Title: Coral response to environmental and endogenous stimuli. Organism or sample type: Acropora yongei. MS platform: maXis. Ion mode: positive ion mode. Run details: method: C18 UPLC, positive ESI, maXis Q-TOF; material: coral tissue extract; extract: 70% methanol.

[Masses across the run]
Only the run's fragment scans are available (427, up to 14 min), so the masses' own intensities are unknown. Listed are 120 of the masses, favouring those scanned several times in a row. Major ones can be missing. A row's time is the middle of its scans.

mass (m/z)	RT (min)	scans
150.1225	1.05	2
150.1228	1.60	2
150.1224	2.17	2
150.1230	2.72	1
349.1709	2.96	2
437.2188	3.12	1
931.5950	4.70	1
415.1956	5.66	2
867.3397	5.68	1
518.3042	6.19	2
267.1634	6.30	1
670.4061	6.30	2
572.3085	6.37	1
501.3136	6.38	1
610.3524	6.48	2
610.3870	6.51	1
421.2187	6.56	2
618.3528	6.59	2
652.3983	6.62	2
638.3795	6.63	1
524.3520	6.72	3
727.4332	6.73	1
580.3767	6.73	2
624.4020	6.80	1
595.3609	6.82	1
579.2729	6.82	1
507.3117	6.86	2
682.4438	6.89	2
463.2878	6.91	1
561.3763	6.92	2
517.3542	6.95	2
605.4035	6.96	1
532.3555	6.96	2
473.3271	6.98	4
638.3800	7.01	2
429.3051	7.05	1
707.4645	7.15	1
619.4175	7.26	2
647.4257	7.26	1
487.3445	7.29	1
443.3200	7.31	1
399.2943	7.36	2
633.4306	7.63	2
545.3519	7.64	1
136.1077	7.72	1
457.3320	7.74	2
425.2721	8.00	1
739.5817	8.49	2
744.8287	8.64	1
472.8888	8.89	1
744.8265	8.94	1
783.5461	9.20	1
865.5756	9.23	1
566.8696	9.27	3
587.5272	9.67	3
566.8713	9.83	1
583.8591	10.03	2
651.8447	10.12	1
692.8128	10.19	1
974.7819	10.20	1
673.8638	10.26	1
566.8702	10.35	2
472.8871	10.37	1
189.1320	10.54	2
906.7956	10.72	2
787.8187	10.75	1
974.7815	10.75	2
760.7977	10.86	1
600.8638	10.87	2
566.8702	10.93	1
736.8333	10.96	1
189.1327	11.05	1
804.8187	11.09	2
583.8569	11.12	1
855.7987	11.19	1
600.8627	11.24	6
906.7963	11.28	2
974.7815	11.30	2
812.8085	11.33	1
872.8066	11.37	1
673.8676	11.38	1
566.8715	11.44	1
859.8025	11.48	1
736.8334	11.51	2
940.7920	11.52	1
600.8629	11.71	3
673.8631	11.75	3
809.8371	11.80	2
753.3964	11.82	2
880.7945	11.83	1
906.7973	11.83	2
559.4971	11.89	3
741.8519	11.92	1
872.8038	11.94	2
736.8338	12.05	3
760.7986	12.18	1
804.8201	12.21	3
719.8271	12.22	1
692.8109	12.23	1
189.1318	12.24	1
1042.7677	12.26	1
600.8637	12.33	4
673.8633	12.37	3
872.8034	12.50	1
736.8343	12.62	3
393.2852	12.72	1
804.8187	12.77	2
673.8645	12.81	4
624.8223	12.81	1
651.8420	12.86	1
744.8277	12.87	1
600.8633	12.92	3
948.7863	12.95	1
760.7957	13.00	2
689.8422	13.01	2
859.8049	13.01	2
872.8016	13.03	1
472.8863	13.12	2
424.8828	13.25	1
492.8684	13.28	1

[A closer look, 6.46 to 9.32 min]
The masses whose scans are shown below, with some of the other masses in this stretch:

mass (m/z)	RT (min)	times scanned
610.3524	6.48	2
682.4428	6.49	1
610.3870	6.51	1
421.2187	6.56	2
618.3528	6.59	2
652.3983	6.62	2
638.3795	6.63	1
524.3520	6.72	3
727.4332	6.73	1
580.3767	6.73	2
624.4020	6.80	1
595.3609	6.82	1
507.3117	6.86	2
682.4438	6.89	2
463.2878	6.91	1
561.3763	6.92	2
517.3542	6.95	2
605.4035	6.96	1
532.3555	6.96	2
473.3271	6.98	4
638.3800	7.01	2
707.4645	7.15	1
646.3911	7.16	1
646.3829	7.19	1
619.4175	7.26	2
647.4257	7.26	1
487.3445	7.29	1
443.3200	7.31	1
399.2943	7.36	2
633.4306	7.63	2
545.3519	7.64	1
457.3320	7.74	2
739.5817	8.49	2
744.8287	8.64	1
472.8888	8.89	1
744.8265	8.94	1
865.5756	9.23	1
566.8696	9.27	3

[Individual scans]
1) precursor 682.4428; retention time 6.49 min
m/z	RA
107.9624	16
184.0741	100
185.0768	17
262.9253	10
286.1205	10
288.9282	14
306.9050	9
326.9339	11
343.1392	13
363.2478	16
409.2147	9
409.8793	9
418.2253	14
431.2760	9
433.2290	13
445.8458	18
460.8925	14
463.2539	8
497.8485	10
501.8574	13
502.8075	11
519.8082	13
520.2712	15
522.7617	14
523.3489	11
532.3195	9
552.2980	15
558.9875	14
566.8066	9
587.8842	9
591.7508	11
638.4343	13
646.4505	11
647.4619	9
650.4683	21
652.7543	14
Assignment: Best ion formula, uncertain: C37H65NO8P+.

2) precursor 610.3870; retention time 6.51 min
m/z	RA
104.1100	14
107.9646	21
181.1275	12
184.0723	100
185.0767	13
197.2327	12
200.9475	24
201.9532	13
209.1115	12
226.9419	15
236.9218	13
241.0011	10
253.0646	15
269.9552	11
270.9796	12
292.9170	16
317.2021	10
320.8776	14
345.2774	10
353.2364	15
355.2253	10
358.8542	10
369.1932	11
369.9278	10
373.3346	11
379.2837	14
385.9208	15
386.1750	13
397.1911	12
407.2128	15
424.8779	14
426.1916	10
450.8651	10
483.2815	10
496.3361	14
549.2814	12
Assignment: Best ion formula, uncertain: C33H57NO7P+.

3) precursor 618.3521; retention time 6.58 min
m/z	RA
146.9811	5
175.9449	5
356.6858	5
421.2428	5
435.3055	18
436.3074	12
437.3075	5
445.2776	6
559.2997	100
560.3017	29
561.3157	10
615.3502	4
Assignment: A weak lead: LPC 24:6, C32H54NO7P, [M+Na]+. This ion alone may not settle the call.
Assigned peaks:
  m/z 146.9811 C2H5NaO4P+
  m/z 445.2776 C30H37O3+

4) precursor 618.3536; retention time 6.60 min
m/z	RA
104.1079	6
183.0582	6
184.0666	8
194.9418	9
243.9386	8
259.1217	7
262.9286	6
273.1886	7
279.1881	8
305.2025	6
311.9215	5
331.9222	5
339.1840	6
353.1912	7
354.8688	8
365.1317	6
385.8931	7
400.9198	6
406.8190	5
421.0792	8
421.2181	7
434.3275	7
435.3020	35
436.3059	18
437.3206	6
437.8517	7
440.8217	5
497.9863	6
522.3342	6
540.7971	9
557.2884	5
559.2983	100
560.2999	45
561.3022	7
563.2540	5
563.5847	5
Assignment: A weak lead: LPC 24:6, C32H54NO7P, [M+Na]+. This ion alone may not settle the call.
Assigned peaks:
  m/z 104.1079 C5H14NO+

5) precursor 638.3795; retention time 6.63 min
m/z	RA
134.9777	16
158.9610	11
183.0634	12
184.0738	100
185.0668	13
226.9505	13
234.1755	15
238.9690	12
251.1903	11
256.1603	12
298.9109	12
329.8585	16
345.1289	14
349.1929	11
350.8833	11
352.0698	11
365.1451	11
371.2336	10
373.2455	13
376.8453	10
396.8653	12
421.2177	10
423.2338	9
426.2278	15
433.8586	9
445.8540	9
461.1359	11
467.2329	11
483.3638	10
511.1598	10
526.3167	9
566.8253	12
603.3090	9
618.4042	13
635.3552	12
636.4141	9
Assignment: Best ion formula, uncertain: C34H57NO8P+. A better scan would help confirm this.

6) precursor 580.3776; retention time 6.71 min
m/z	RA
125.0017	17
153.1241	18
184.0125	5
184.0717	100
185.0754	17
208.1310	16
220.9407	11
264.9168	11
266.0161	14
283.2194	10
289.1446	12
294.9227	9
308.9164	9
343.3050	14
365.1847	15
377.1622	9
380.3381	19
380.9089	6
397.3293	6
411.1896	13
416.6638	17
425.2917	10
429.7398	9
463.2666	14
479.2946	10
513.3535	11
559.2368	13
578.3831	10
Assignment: Best ion formula, uncertain: C32H55NO6P+.

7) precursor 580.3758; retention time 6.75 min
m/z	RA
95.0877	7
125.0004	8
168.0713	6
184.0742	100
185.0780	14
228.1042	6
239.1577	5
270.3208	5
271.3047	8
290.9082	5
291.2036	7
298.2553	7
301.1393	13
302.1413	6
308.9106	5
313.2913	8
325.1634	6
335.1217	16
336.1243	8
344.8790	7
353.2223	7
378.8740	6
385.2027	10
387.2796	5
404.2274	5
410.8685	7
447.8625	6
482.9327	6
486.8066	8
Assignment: Best ion formula, uncertain: C32H55NO6P+.
Assigned peaks:
  m/z 125.0004 C2H6O4P+
  m/z 228.1042 C14H14NO2+
  m/z 298.2553 C21H32N+
  m/z 313.2913 C23H37+
  m/z 353.2223 C20H34O3P+

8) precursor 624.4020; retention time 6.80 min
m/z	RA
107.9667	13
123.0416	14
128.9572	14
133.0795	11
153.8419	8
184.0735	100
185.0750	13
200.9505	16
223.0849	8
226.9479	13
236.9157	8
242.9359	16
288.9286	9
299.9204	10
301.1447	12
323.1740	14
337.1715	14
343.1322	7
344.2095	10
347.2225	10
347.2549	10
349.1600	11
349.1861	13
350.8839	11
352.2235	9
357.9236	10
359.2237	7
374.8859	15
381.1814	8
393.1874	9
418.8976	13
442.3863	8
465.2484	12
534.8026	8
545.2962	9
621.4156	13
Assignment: Best ion formula, uncertain: C34H59NO7P+. A better scan would help confirm this.

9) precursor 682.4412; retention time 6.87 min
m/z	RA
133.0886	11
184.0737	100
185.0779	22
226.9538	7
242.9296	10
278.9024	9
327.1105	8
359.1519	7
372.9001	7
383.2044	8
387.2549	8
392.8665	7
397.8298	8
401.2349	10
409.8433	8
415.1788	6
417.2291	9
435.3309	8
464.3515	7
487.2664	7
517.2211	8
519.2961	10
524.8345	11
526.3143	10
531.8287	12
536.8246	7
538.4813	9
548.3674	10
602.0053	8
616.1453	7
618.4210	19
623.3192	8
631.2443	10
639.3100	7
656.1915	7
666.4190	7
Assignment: Best ion formula, uncertain: C37H65NO8P+.
Assigned peaks:
  m/z 401.2349 C24H33O5+
  m/z 464.3515 C24H51NO5P+
  m/z 618.4210 C36H61NO5P+
  m/z 666.4190 C36H61NO8P+

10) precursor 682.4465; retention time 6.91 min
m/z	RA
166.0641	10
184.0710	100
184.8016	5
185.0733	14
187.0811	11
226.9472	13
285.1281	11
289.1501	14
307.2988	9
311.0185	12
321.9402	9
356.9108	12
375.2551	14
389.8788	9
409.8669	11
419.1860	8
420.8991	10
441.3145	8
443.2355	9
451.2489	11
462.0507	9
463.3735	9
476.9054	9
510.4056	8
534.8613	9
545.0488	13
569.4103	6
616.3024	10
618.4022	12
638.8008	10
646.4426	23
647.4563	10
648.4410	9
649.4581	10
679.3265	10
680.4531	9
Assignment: Best ion formula, uncertain: C37H65NO8P+.

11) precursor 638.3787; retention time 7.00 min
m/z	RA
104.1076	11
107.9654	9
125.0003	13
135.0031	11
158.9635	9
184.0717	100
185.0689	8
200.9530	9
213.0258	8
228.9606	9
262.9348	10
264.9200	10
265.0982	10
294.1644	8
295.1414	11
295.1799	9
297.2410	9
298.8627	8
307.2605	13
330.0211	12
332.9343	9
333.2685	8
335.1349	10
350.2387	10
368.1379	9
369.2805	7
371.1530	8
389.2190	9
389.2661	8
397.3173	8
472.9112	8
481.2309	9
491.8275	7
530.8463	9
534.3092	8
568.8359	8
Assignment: A weak lead: PC 26:6, C34H56NO8P, [M+H]+. A better scan would help confirm this.
Assigned peaks:
  m/z 104.1076 C5H14NO+
  m/z 125.0003 C2H6O4P+
  m/z 184.0717 C5H15NO4P+
  m/z 297.2410 C18H33O3+
  m/z 307.2605 C20H35O2+
  m/z 389.2661 C24H37O4+
  m/z 481.2309 C25H38O7P+

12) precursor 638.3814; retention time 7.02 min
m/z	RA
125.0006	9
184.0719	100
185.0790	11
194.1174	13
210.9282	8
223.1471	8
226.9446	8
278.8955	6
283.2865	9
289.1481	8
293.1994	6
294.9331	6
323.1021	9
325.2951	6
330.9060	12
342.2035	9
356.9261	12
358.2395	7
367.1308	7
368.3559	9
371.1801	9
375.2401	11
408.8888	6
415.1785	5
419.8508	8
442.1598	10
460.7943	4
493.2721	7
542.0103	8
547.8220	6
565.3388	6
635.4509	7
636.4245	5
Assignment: Likely the lipid PC 26:6 (C34H56NO8P, [M+H]+).
Assigned peaks:
  m/z 125.0006 C2H6O4P+
  m/z 184.0719 C5H15NO4P+
  m/z 185.0790 C9H13O4+
  m/z 194.1174 C11H16NO2+
  m/z 358.2395 C22H32NO3+
  m/z 367.1308 C18H24O6P+
  m/z 371.1801 C15H32O8P+
  m/z 442.1598 C20H29NO8P+
  m/z 493.2721 C27H42O6P+

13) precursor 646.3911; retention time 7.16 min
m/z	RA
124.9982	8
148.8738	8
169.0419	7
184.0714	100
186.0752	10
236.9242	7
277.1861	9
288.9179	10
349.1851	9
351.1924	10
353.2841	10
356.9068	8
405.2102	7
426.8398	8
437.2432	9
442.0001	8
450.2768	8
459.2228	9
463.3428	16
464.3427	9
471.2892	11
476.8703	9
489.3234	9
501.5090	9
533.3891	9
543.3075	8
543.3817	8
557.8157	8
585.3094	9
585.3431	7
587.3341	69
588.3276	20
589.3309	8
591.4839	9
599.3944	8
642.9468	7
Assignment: Best ion formula, uncertain: C34H58NNaO7P+. This ion alone may not settle the call.

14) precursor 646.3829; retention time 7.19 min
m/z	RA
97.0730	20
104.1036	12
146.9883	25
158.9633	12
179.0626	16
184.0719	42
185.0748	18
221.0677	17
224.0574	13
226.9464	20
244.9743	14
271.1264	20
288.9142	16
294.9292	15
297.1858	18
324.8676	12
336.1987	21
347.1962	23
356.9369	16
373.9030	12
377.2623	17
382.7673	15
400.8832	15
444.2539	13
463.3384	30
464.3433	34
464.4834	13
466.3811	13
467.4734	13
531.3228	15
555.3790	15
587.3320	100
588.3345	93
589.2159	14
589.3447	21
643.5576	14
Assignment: Best ion formula, uncertain: C34H58NNaO7P+. This ion alone may not settle the call.

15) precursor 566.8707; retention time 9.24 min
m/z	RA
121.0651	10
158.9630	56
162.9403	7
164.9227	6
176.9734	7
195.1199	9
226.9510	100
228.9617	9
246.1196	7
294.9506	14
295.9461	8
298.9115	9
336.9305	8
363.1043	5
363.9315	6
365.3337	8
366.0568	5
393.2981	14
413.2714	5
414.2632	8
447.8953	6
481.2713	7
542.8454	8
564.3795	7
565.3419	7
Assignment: Reads as inorganic or metal-containing ion. A better scan would help confirm this.

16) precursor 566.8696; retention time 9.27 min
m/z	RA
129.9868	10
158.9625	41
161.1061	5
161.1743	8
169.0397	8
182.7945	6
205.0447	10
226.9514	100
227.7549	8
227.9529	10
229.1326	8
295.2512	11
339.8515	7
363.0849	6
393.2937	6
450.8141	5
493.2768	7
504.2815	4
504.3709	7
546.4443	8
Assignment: Reads as inorganic or metal-containing ion. A better scan would help confirm this.

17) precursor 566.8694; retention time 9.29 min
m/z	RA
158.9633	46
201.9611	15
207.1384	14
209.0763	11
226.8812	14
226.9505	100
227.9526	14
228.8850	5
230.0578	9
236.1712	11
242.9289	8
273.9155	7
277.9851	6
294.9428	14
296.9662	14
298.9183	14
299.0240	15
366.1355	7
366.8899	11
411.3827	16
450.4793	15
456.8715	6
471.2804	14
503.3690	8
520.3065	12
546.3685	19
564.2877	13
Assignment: Reads as inorganic or metal-containing ion. A better scan would help confirm this.

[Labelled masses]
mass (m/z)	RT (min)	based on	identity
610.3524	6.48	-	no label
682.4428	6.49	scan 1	tentatively C37H65NO8P+
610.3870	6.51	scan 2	tentatively C33H57NO7P+
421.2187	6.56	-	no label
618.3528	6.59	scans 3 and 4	tentatively LPC 24:6, C32H54NO7P [M+Na]+
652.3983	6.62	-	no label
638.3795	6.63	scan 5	tentatively C34H57NO8P+
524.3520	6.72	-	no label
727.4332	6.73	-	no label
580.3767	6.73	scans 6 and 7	tentatively C32H55NO6P+
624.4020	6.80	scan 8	tentatively C34H59NO7P+
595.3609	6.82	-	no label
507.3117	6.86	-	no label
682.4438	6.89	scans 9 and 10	tentatively C37H65NO8P+
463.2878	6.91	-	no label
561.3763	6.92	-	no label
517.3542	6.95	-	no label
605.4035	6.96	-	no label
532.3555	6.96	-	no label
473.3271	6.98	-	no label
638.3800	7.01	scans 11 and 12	likely PC 26:6, C34H56NO8P [M+H]+
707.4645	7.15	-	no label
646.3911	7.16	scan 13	tentatively C34H58NNaO7P+
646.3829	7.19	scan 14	tentatively C34H58NNaO7P+
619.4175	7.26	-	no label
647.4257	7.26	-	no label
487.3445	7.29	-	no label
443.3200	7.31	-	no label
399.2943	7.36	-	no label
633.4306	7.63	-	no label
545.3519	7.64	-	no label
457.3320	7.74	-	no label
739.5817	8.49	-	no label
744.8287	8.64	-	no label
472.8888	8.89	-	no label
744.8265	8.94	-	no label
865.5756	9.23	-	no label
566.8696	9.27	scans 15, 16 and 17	probably an inorganic or metal-containing ion